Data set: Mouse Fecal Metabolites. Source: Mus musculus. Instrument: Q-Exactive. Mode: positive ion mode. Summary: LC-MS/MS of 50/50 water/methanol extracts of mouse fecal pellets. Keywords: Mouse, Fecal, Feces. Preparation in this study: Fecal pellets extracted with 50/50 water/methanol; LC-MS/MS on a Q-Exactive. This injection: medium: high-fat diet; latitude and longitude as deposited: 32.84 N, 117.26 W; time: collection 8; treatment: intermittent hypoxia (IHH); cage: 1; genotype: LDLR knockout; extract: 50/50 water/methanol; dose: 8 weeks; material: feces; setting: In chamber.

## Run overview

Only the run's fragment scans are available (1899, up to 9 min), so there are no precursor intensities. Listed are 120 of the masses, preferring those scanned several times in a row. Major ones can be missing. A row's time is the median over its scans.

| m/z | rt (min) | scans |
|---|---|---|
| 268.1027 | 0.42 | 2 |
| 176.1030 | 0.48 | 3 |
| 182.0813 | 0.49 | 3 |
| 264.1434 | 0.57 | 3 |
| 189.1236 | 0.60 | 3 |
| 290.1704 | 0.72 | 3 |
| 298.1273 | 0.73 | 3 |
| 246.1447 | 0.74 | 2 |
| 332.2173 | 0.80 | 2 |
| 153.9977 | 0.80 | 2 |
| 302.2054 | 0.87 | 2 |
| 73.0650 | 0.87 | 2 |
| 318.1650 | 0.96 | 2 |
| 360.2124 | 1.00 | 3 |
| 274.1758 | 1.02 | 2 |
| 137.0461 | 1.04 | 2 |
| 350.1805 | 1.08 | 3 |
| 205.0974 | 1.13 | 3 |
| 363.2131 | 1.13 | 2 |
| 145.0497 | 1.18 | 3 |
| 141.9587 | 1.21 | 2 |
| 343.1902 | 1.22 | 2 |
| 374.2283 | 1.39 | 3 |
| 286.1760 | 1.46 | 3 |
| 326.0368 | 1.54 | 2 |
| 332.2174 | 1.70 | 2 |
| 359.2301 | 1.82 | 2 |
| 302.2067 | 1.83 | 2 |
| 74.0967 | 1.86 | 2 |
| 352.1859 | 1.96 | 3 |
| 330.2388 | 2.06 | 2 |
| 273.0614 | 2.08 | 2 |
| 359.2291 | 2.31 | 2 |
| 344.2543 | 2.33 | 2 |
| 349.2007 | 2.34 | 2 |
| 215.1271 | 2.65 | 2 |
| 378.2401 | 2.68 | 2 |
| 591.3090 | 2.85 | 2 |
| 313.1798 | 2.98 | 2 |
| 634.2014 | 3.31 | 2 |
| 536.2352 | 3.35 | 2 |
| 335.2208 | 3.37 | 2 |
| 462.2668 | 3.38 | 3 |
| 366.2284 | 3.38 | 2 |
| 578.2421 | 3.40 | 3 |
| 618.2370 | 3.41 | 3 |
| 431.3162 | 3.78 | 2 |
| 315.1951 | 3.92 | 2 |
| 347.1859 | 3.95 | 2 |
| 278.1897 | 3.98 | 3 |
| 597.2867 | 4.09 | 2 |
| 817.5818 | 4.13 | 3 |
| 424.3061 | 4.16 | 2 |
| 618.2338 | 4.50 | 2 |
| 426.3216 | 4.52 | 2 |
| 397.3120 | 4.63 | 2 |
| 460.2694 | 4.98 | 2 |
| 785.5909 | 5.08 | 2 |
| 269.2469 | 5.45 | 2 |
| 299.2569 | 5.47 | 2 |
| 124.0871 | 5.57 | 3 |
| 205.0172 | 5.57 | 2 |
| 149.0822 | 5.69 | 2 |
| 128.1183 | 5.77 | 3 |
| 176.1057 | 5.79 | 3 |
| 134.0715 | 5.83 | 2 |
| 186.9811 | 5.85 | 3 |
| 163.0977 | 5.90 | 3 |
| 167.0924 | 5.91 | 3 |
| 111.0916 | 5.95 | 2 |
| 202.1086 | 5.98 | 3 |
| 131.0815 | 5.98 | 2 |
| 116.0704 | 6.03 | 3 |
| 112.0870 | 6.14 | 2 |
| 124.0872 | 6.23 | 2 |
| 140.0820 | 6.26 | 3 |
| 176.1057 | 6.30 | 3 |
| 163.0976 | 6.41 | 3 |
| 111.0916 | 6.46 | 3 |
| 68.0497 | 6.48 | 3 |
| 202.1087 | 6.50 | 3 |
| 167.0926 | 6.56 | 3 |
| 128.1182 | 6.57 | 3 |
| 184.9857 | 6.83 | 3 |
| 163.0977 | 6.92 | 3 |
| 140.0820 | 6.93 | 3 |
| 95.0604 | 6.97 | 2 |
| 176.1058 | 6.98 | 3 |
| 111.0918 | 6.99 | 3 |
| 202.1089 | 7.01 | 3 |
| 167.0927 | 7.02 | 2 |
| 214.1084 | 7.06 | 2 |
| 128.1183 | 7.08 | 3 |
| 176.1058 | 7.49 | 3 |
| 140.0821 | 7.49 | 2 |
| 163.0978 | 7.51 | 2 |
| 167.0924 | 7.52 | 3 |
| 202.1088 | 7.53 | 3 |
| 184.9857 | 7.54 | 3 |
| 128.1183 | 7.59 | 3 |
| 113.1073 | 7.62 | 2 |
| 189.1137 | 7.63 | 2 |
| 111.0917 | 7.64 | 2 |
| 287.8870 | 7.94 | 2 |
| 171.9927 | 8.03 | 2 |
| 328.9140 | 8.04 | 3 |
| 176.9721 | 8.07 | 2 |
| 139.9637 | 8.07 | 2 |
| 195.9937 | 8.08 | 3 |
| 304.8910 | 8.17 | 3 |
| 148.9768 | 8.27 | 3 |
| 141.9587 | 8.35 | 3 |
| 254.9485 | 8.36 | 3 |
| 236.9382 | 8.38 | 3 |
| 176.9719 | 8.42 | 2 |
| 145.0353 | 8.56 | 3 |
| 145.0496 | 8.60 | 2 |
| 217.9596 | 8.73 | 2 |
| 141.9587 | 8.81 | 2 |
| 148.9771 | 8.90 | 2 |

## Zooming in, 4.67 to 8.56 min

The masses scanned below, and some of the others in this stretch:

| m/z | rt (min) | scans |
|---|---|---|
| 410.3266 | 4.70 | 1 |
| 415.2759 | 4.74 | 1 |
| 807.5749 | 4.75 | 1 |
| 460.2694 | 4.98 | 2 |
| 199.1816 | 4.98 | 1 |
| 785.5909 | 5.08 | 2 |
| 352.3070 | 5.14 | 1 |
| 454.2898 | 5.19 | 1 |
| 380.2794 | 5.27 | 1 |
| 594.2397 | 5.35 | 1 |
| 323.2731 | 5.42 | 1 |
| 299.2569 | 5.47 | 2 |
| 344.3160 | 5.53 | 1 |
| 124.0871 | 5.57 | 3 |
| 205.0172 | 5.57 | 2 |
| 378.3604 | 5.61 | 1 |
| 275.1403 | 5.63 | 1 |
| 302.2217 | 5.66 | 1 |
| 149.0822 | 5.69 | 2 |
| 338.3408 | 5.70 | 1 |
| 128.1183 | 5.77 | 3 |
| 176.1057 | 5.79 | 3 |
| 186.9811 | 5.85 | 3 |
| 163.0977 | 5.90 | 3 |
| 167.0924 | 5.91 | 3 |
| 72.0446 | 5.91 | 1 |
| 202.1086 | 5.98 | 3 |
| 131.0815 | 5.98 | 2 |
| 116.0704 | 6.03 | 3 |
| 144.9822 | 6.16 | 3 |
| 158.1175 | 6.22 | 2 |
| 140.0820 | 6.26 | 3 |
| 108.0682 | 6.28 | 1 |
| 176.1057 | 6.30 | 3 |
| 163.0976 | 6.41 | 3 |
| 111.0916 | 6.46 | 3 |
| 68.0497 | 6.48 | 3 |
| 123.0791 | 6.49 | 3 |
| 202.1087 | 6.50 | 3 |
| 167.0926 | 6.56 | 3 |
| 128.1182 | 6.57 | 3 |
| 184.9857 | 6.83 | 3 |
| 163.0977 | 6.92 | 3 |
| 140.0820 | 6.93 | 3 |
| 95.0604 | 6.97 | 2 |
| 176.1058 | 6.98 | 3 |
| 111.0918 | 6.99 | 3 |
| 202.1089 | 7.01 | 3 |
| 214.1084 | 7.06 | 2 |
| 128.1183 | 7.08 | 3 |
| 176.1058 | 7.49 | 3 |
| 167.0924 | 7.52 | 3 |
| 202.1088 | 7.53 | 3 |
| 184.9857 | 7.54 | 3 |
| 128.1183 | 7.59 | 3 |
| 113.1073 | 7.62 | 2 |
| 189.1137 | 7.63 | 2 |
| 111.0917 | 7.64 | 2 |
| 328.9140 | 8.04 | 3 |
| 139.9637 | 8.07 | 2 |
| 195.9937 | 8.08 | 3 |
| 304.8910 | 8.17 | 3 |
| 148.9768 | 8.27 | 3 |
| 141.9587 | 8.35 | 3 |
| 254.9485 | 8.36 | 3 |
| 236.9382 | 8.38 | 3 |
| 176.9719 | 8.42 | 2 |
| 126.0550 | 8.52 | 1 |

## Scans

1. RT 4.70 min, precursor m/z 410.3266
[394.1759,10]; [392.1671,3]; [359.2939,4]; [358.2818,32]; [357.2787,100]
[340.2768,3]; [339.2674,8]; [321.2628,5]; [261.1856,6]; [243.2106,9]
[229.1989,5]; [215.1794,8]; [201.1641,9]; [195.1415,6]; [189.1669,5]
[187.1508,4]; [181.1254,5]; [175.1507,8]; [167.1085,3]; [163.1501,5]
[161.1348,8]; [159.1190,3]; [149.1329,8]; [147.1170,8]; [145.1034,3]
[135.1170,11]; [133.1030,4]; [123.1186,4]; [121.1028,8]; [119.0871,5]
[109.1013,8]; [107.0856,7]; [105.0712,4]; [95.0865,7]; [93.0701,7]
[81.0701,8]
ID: C24H40O4, seen as [M+NH4]+. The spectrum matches Deoxycholic acid, CC(CCC(=O)O)C1CCC2C3CCC4CC(O)CCC4(C)C3CC(O)C12C (MSI level 2). Ambiguous: ChenoDeoxyCholic acid (CC(CCC(=O)O)C1CCC2C3C(O)CC4CC(O)CCC4(C)C3CCC12C) fits too.
Assigned peaks: 81.0701 = C6H9+; 93.0701 = C7H9+; 95.0865 = C7H11+; 107.0856 = C8H11+; 109.1013 = C8H13+; 135.1170 = C10H15+; 147.1170 = C11H15+; 149.1329 = C11H17+; 201.1641 = C15H21+; 215.1794 = C16H23+; 339.2674 = C24H35O+; 357.2787 = C24H37O2+ loss of 2 H2O + NH3

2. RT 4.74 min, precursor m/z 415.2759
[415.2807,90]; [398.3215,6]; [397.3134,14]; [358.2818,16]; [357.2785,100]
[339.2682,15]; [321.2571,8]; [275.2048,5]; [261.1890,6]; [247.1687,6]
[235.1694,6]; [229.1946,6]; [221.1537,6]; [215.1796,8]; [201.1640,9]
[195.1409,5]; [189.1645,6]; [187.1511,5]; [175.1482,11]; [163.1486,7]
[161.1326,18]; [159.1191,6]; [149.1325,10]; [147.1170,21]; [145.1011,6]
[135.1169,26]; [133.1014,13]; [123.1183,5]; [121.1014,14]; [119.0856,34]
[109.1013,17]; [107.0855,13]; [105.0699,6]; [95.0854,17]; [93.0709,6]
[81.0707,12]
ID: Fragments with one fitting formula: 163.1486 C12H19+, 161.1326 C12H17+, 149.1325 C11H17+, 147.1170 C11H15+, 145.1011 C11H13+, 135.1169 C10H15+, 133.1014 C10H13+, 121.1014 C9H13+, 119.0856 C9H11+, 109.1013 C8H13+, 107.0855 C8H11+, 105.0699 C8H9+, 95.0854 C7H11+, 93.0709 C7H9+, 81.0707 C6H9+.

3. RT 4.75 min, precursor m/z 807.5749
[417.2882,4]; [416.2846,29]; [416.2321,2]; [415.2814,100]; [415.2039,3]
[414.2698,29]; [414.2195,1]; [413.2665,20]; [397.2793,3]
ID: Appears at about the same time as scan 1, and together they fit one molecule, C24H40O4, as [M+NH4]+ there and [2M+Na]+ here. So this ion is probably C48H80NaO8+.
Assigned peaks: 415.2814 = C24H40NaO4+

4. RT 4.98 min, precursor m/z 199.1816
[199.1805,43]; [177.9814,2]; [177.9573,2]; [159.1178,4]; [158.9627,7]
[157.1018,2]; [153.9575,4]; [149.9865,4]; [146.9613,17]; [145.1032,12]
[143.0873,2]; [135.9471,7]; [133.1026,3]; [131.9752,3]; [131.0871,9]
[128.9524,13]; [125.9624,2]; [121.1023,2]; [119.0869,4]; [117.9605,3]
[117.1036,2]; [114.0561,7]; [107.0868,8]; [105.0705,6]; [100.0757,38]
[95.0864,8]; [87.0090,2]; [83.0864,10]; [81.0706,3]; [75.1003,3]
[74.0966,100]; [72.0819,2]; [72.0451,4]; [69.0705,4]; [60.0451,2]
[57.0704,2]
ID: Likely formula C11H22N2O ([M+H]+, ion C11H23N2O+). (p = 0.91).
Possible structures for C11H22N2O [M+H]+ (probability): 3-cyclohexyl-1,1-diethylurea, CCN(CC)C(=O)NC1CCCCC1: 0.21; something else: 0.79
Assigned peaks: 72.0451 = C3H6NO+; 74.0966 = C4H12N+; 83.0864 = C6H11+; 95.0864 = C7H11+; 100.0757 = C5H10NO+ loss of C6H13N; 105.0705 = C8H9+; 199.1805 = precursor

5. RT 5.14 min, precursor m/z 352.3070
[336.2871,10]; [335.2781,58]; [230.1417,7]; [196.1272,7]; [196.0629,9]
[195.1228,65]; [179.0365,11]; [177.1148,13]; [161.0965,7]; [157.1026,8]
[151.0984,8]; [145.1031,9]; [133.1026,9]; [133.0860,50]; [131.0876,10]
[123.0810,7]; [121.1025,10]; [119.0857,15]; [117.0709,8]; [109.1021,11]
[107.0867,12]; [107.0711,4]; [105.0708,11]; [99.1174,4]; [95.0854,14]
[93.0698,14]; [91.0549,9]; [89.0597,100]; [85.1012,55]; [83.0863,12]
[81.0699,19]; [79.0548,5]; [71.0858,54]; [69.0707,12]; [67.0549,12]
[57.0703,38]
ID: Likely formula C18H38O5 ([M+NH4]+, ion C18H42NO5+). (p = 0.93). Likely class: Organooxygen compounds.
Possible structures for C18H38O5 [M+NH4]+ (probability): 2-[2-[2-(2-decoxyethoxy)ethoxy]ethoxy]ethanol, CCCCCCCCCCOCCOCCOCCOCCO: 0.19; something else: 0.81
Assigned peaks: 57.0703 = C4H9+; 67.0549 = C5H7+; 69.0707 = C5H9+; 71.0858 = C5H11+; 79.0548 = C6H7+; 81.0699 = C6H9+; 83.0863 = C6H11+; 85.1012 = C6H13+; 91.0549 = C7H7+; 93.0698 = C7H9+; 95.0854 = C7H11+; 99.1174 = C7H15+; 105.0708 = C8H9+; 107.0711 = C4H11O3+; 109.1021 = C8H13+; 117.0709 = C9H9+; 119.0857 = C9H11+; 123.0810 = C8H11O+; 195.1228 = C8H19O5+; 335.2781 = C18H39O5+ loss of NH3

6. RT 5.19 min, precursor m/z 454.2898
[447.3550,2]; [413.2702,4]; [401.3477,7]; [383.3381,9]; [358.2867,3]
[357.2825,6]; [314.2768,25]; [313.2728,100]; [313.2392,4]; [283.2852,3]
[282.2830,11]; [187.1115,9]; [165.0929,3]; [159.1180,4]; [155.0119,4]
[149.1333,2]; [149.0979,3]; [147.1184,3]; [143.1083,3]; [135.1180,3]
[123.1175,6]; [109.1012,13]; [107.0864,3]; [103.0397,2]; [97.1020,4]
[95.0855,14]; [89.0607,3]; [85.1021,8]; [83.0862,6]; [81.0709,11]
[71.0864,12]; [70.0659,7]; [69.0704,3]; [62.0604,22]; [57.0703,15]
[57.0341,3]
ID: C21H44NO7P, [M+H]+: LPE 16:0 or an isomer (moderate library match).
Assigned peaks: 57.0341 = C3H5O+; 57.0703 = C4H9+; 62.0604 = C2H8NO+; 69.0704 = C5H9+; 71.0864 = C5H11+; 81.0709 = C6H9+; 83.0862 = C6H11+; 85.1021 = C6H13+; 89.0607 = C4H9O2+; 95.0855 = C7H11+; 97.1020 = C7H13+; 107.0864 = C8H11+; 109.1012 = C8H13+; 123.1175 = C9H15+; 149.1333 = C11H17+; 313.2728 = C19H37O3+

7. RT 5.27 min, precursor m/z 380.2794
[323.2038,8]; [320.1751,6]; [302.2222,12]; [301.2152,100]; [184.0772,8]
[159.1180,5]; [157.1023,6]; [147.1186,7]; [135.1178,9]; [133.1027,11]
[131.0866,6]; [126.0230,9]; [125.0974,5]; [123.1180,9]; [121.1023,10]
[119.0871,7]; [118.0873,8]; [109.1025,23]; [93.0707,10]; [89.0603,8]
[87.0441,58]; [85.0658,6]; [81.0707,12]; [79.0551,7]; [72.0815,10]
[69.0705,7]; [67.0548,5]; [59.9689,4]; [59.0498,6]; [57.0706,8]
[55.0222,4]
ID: Ion formula C22H38NO4+; adduct and structure open. (p = 0.93).
Assigned peaks: 57.0706 = C4H9+; 59.0498 = C3H7O+; 67.0548 = C5H7+; 69.0705 = C5H9+; 79.0551 = C6H7+; 81.0707 = C6H9+; 85.0658 = C5H9O+; 87.0441 = C4H7O2+; 93.0707 = C7H9+; 135.1178 = C10H15+; 301.2152 = C20H29O2+; 302.2222 = C20H30O2+•

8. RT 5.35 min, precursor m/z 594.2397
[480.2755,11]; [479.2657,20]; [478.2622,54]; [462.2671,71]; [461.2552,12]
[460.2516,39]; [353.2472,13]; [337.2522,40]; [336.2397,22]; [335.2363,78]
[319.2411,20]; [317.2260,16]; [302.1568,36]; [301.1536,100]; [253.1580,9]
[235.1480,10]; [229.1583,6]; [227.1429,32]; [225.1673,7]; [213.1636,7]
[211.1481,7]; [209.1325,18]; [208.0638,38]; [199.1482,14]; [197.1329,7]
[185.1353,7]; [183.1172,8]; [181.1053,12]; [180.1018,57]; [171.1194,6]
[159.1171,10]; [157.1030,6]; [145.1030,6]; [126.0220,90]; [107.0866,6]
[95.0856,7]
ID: Best ion formula, uncertain: C26H44NO10S2+. (p = 0.64).
Assigned peaks: 95.0856 = C7H11+; 107.0866 = C8H11+; 126.0220 = C2H8NO3S+; 159.1171 = C12H15+; 171.1194 = C10H19S+; 180.1018 = C10H14NO2+; 183.1172 = C14H15+; 185.1353 = C11H21S+; 197.1329 = C15H17+; 199.1482 = C15H19+; 208.0638 = C7H14NO4S+; 209.1325 = C16H17+; 211.1481 = C16H19+; 213.1636 = C16H21+; 225.1673 = C14H25S+; 227.1429 = C16H19O+; 229.1583 = C16H21O+; 235.1480 = C18H19+; 253.1580 = C18H21O+; 317.2260 = C24H29+; 319.2411 = C24H31+; 335.2363 = C24H31O+; 337.2522 = C24H33O+; 353.2472 = C24H33O2+; 460.2516 = C22H38NO9+; 462.2671 = C22H40NO9+; 478.2622 = C22H40NO10+

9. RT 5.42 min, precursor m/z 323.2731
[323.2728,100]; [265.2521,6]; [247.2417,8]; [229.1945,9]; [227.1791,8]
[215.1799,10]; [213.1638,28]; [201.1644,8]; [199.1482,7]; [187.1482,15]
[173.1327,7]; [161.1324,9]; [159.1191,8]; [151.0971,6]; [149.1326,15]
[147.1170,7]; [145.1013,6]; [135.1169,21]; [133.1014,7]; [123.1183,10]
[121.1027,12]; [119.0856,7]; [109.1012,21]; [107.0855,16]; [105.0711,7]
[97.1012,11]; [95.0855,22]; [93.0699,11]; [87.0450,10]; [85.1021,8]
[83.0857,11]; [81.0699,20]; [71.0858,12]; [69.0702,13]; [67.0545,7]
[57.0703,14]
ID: Ion formula C24H35+; adduct and structure open. (p = 0.94).
Assigned peaks: 57.0703 = C4H9+; 67.0545 = C5H7+; 69.0702 = C5H9+; 71.0858 = C5H11+; 81.0699 = C6H9+; 83.0857 = C6H11+; 85.1021 = C6H13+; 93.0699 = C7H9+; 95.0855 = C7H11+; 97.1012 = C7H13+; 107.0855 = C8H11+; 109.1012 = C8H13+; 119.0856 = C9H11+; 133.1014 = C10H13+; 135.1169 = C10H15+; 145.1013 = C11H13+; 147.1170 = C11H15+; 149.1326 = C11H17+; 161.1324 = C12H17+; 173.1327 = C13H17+; 187.1482 = C14H19+; 199.1482 = C15H19+; 201.1644 = C15H21+; 213.1638 = C16H21+; 215.1799 = C16H23+; 227.1791 = C17H23+ loss of C7H12; 229.1945 = C17H25+ loss of C7H10; 247.2417 = C18H31+ loss of C6H4; 323.2728 = precursor

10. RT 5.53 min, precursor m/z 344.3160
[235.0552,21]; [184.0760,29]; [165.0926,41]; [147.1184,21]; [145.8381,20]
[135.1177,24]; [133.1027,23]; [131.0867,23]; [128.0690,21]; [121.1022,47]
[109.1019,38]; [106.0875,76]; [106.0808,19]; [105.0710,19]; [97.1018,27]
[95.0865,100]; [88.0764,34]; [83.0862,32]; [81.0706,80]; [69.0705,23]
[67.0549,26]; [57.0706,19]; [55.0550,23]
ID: Ion formula C20H42NO3+; adduct and structure open. (p = 0.93).
Assigned peaks: 55.0550 = C4H7+; 57.0706 = C4H9+; 67.0549 = C5H7+; 69.0705 = C5H9+; 81.0706 = C6H9+; 83.0862 = C6H11+; 88.0764 = C4H10NO+; 95.0865 = C7H11+; 97.1018 = C7H13+; 109.1019 = C8H13+; 121.1022 = C9H13+; 135.1177 = C10H15+

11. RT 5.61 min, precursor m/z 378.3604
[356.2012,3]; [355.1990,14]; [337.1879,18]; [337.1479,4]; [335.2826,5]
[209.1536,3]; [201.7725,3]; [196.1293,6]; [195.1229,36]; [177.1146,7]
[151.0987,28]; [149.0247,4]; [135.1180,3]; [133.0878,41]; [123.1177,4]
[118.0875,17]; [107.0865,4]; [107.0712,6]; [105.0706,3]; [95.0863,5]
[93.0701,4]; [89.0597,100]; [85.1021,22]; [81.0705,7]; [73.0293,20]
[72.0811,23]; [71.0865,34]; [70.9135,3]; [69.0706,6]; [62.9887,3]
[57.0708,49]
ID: Ion formula C21H48NO4+; adduct and structure open. (p = 0.99).
Assigned peaks: 57.0708 = C4H9+; 69.0706 = C5H9+; 71.0865 = C5H11+; 73.0293 = C3H5O2+; 81.0705 = C6H9+; 85.1021 = C6H13+; 93.0701 = C7H9+; 95.0863 = C7H11+; 107.0712 = C4H11O3+; 107.0865 = C8H11+; 123.1177 = C9H15+

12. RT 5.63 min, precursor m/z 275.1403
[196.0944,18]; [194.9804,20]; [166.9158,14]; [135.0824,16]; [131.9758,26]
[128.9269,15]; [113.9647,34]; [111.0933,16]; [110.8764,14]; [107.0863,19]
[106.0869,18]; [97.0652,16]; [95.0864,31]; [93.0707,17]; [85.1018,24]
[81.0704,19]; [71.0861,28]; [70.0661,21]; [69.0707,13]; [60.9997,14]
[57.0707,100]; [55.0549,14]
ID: Fragments with one fitting formula: 107.0863 C8H11+, 106.0869 C4H12NO2+, 97.0652 C6H9O+, 95.0864 C7H11+, 93.0707 C7H9+, 85.1018 C6H13+, 81.0704 C6H9+, 71.0861 C5H11+, 70.0661 C4H8N+, 69.0707 C5H9+, 57.0707 C4H9+, 55.0549 C4H7+.

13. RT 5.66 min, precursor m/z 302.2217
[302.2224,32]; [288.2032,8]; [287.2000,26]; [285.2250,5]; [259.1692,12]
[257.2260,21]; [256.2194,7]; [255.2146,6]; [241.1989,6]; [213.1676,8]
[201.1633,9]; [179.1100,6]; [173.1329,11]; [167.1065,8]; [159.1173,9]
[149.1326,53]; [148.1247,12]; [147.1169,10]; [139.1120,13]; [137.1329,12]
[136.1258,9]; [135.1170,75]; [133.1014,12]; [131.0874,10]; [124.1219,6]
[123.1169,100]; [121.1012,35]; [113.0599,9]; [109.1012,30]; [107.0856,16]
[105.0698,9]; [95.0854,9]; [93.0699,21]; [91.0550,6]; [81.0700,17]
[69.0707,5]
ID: Formula candidates: C18H28N3O+, score 0.57. The first would be C18H27N3O as [M+H]+. Assuming C18H28N3O+: assigned product ions: 201.1633 C15H21+, 173.1329 C13H17+, 159.1173 C12H15+, 149.1326 C11H17+, 147.1169 C11H15+, 139.1120 C9H15O+, 137.1329 C10H17+, 135.1170 C10H15+, 133.1014 C10H13+, 123.1169 C9H15+, 121.1012 C9H13+, 109.1012 C8H13+, 107.0856 C8H11+, 105.0698 C8H9+, 95.0854 C7H11+, 93.0699 C7H9+, 91.0550 C7H7+, 81.0700 C6H9+, 69.0707 C5H9+.

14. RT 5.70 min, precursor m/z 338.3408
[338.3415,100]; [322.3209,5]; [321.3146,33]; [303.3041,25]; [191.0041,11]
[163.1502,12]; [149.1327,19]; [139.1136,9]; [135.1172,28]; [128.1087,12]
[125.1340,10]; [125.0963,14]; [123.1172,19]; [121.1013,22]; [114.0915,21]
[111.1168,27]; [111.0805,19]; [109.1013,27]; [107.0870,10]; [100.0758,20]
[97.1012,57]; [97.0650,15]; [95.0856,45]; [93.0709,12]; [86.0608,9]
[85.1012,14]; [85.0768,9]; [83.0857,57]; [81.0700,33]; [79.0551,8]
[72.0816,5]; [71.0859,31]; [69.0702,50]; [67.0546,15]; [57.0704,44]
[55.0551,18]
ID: Ion formula C22H44NO+; adduct and structure open. (p = 1.00).
Assigned peaks: 55.0551 = C4H7+; 57.0704 = C4H9+; 67.0546 = C5H7+; 69.0702 = C5H9+; 71.0859 = C5H11+; 72.0816 = C4H10N+; 79.0551 = C6H7+; 81.0700 = C6H9+; 83.0857 = C6H11+; 85.1012 = C6H13+; 86.0608 = C4H8NO+; 93.0709 = C7H9+; 95.0856 = C7H11+; 97.0650 = C6H9O+; 97.1012 = C7H13+; 100.0758 = C5H10NO+; 109.1013 = C8H13+; 111.0805 = C7H11O+; 111.1168 = C8H15+; 114.0915 = C6H12NO+; 121.1013 = C9H13+; 123.1172 = C9H15+; 125.0963 = C8H13O+; 135.1172 = C10H15+; 149.1327 = C11H17+; 303.3041 = C22H39+ loss of H2O + NH3; 321.3146 = C22H41O+ loss of NH3; 338.3415 = precursor

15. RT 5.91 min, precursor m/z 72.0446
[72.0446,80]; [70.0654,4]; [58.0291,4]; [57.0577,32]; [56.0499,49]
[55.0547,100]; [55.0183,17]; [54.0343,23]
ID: Ion formula C3H6NO+; adduct and structure open. Possibly formed in the source.

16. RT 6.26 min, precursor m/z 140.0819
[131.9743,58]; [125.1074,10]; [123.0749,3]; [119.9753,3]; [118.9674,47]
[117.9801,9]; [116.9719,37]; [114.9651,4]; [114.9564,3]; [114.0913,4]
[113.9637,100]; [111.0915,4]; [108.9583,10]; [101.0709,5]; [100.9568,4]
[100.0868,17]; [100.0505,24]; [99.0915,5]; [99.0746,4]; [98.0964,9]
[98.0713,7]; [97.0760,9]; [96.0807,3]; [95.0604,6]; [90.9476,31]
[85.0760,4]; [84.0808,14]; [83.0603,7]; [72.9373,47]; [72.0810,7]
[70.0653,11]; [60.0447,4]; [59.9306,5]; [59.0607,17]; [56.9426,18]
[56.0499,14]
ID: Best ion formula, uncertain: C6H10N3O+. Much of the strong signal is not assigned to this ion.

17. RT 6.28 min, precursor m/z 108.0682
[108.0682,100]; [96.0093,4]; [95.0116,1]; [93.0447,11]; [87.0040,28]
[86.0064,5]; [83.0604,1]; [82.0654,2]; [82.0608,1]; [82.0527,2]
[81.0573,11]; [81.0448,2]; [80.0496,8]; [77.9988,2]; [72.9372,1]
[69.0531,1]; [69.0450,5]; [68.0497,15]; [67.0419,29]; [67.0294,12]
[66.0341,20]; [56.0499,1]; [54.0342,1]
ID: Precursor loses HCN to 81.0573. Fragments with one fitting formula: 93.0447 C5H5N2+, 81.0448 C4H5N2+, 80.0496 C5H6N+, 69.0450 C3H5N2+, 68.0497 C4H6N+, 67.0294 C3H3N2+, 66.0341 C4H4N+.

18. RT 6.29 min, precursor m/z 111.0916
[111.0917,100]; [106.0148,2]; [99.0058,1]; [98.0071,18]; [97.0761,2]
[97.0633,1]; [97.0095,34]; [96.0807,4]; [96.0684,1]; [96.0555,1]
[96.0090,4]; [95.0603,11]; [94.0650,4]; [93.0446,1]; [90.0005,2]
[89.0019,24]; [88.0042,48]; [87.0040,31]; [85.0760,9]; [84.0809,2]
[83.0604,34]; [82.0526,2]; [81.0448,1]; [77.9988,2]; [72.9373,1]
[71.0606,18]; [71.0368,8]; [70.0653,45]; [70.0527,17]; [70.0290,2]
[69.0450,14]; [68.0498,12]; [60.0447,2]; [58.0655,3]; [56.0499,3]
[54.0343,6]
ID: Ion formula C6H11N2+; adduct and structure open. (p = 1.00).
Assigned peaks: 54.0343 = C3H4N+ loss of C3H7N; 56.0499 = C3H6N+ loss of C3H5N; 58.0655 = C3H8N+ loss of C3H3N; 68.0498 = C4H6N+ loss of C2H5N; 69.0450 = C3H5N2+ loss of C3H6; 70.0653 = C4H8N+ loss of C2H3N; 71.0606 = C3H7N2+ loss of C3H4; 83.0604 = C4H7N2+ loss of C2H4; 84.0809 = C5H10N+ loss of HCN; 85.0760 = C4H9N2+ loss of C2H2; 94.0650 = C6H8N+ loss of NH3; 95.0603 = C5H7N2+ loss of CH4; 111.0917 = precursor

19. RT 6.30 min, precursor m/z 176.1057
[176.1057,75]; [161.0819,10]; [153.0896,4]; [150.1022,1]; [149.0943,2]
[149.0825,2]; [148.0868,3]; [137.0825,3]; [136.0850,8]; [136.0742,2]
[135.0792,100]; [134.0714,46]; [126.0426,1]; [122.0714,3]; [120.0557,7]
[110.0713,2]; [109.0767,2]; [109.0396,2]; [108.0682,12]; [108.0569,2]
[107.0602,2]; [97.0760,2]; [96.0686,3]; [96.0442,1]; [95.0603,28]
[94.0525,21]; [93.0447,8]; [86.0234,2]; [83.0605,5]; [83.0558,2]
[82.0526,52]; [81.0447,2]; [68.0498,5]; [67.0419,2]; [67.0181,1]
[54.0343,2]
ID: Best ion formula, uncertain: C11H14NO+. The call may need more than this one scan.

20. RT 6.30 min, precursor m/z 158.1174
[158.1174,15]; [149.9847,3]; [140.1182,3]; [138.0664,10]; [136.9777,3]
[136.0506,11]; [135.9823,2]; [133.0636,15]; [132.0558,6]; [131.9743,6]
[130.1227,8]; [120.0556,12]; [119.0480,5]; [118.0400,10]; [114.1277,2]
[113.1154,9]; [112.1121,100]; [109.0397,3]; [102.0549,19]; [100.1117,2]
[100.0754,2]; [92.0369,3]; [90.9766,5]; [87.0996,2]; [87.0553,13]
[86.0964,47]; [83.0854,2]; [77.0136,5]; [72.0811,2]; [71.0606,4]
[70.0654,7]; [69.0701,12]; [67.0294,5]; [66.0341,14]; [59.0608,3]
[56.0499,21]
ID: Likely formula C8H15NO2 ([M+H]+, ion C8H16NO2+). (p = 0.85).
Possible structures for C8H15NO2 [M+H]+ (probability): 2-methyl-4-(2-methylpropyl)-1,3-oxazolidin-5-one, CC(C)CC1NC(C)OC1=O: 0.19; something else: 0.81
Assigned peaks: 56.0499 = C3H6N+; 66.0341 = C4H4N+; 69.0701 = C5H9+ loss of C3H7NO2; 70.0654 = C4H8N+ loss of C4H8O2; 86.0964 = C5H12N+ loss of C3H4O2; 102.0549 = C4H8NO2+ loss of C4H8; 112.1121 = C7H14N+ loss of CH2O2; 130.1227 = C7H16NO+ loss of CO; 158.1174 = precursor

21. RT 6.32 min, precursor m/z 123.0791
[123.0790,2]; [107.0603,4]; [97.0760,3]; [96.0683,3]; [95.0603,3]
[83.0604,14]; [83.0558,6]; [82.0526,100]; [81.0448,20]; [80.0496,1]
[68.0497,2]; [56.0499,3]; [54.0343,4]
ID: Fragments with one fitting formula: 83.0604 C4H7N2+, 81.0448 C4H5N2+.

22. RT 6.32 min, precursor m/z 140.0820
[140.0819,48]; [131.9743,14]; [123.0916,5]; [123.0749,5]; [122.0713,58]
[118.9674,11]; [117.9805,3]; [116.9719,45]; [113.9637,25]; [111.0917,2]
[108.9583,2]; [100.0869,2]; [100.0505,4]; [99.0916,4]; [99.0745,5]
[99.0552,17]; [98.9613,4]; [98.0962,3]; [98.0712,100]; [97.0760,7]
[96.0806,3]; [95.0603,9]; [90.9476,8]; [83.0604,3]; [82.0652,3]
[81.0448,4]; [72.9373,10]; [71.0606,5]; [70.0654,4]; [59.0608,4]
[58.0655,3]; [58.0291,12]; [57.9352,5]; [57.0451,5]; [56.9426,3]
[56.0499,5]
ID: Likely formula C6H9N3O ([M+H]+, ion C6H10N3O+). (p = 0.84).
Assigned peaks: 56.0499 = C3H6N+ loss of C3H4N2O; 57.0451 = C2H5N2+ loss of C4H5NO; 58.0291 = C2H4NO+ loss of C4H6N2; 70.0654 = C4H8N+ loss of C2H2N2O; 71.0606 = C3H7N2+ loss of C3H3NO; 95.0603 = C5H7N2+ loss of CH3NO; 97.0760 = C5H9N2+ loss of HNCO; 98.0712 = C4H8N3+ loss of C2H2O; 99.0552 = C4H7N2O+ loss of C2H3N; 100.0505 = C3H6N3O+ loss of C3H4; 122.0713 = C6H8N3+ loss of H2O; 140.0819 = precursor

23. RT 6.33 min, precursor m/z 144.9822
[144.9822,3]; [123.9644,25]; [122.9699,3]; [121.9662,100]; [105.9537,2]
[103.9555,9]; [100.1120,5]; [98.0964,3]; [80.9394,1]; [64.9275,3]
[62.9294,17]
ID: Likely inorganic or metal-containing ion. (p = 0.80)

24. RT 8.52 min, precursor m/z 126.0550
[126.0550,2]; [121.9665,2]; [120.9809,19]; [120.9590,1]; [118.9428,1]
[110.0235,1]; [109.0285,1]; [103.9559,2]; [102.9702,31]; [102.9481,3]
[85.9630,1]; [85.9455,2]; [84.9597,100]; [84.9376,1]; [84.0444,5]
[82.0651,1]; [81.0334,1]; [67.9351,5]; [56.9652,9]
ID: Best ion formula, uncertain: C6H8NO2+. Possibly formed in the source. Much of the strong signal is not assigned to this ion.

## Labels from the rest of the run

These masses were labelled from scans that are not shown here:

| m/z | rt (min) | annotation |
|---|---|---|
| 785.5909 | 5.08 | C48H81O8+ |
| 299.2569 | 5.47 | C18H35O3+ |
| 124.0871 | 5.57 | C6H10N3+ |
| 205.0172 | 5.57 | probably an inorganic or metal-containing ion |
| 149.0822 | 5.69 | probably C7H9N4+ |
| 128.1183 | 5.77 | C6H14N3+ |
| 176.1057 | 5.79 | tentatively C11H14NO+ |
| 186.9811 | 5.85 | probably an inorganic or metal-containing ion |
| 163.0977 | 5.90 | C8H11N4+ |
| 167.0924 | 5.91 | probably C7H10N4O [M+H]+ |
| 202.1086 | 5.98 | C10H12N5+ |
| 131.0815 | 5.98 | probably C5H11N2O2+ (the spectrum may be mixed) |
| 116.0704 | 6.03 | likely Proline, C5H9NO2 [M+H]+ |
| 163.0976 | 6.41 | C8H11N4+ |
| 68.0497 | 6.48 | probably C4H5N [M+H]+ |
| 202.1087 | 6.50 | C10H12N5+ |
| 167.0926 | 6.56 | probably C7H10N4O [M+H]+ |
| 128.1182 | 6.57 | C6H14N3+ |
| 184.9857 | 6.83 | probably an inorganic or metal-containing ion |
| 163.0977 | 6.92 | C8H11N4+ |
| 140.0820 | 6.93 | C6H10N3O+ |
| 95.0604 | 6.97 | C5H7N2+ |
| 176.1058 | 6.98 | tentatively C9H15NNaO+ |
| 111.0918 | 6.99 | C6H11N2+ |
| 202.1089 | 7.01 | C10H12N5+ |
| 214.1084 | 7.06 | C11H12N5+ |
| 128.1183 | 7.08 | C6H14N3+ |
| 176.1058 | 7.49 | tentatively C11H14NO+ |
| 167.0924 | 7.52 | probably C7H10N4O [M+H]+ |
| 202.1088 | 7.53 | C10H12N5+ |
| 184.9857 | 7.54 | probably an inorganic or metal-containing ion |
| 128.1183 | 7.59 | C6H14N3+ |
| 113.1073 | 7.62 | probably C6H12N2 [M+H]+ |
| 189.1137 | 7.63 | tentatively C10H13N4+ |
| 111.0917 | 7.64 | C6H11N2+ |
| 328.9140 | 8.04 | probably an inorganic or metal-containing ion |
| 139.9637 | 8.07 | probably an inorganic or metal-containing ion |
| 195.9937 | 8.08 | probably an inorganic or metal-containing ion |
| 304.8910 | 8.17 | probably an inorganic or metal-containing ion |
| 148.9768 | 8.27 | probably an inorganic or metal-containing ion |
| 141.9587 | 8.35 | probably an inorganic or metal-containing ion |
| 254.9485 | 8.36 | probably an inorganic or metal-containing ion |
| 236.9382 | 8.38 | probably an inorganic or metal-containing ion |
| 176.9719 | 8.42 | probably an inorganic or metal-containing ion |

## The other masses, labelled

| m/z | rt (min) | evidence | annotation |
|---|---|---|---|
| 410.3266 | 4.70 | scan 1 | putatively Deoxycholic acid or an isomer, C24H40O4 [M+NH4]+ |
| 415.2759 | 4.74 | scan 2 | unassigned |
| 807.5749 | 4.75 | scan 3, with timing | probably [2M+Na]+ of the molecule that gives 410.3266 (putatively Deoxycholic acid or an isomer) |
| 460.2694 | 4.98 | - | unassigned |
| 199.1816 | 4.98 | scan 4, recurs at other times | probably C11H22N2O [M+H]+ (perhaps background, or a peak's tail) |
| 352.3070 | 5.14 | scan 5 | probably C18H38O5 [M+NH4]+ |
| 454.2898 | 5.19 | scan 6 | tentatively LPE 16:0 or an isomer, C21H44NO7P [M+H]+ |
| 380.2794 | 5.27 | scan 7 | C22H38NO4+ |
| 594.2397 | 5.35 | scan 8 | tentatively C26H44NO10S2+ |
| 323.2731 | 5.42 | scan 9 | C24H35+ |
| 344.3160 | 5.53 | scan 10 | C20H42NO3+ |
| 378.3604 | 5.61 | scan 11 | C21H48NO4+ |
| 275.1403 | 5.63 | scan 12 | unassigned |
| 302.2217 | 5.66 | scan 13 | unassigned |
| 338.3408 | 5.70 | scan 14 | C22H44NO+ |
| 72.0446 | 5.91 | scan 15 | probably C3H6NO+ |
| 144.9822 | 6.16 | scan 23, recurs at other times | probably an inorganic or metal-containing ion (perhaps background, or a peak's tail) |
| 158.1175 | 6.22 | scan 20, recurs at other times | probably C8H15NO2 [M+H]+ (perhaps background, or a peak's tail) |
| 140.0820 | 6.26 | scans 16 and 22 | probably C6H9N3O [M+H]+ |
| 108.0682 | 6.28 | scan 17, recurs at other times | unassigned (perhaps background, or a peak's tail) |
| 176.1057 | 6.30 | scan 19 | tentatively C11H14NO+ |
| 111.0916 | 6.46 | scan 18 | C6H11N2+ |
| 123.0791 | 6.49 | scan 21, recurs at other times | unassigned (perhaps background, or a peak's tail) |
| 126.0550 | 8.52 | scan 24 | tentatively C6H8NO2+ (the spectrum may be mixed) |

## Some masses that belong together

- At 4.70 min, 2 masses probably come from one molecule, putatively Deoxycholic acid or an isomer (C24H40O4): 410.3266 [M+NH4]+ and 807.5749 [2M+Na]+.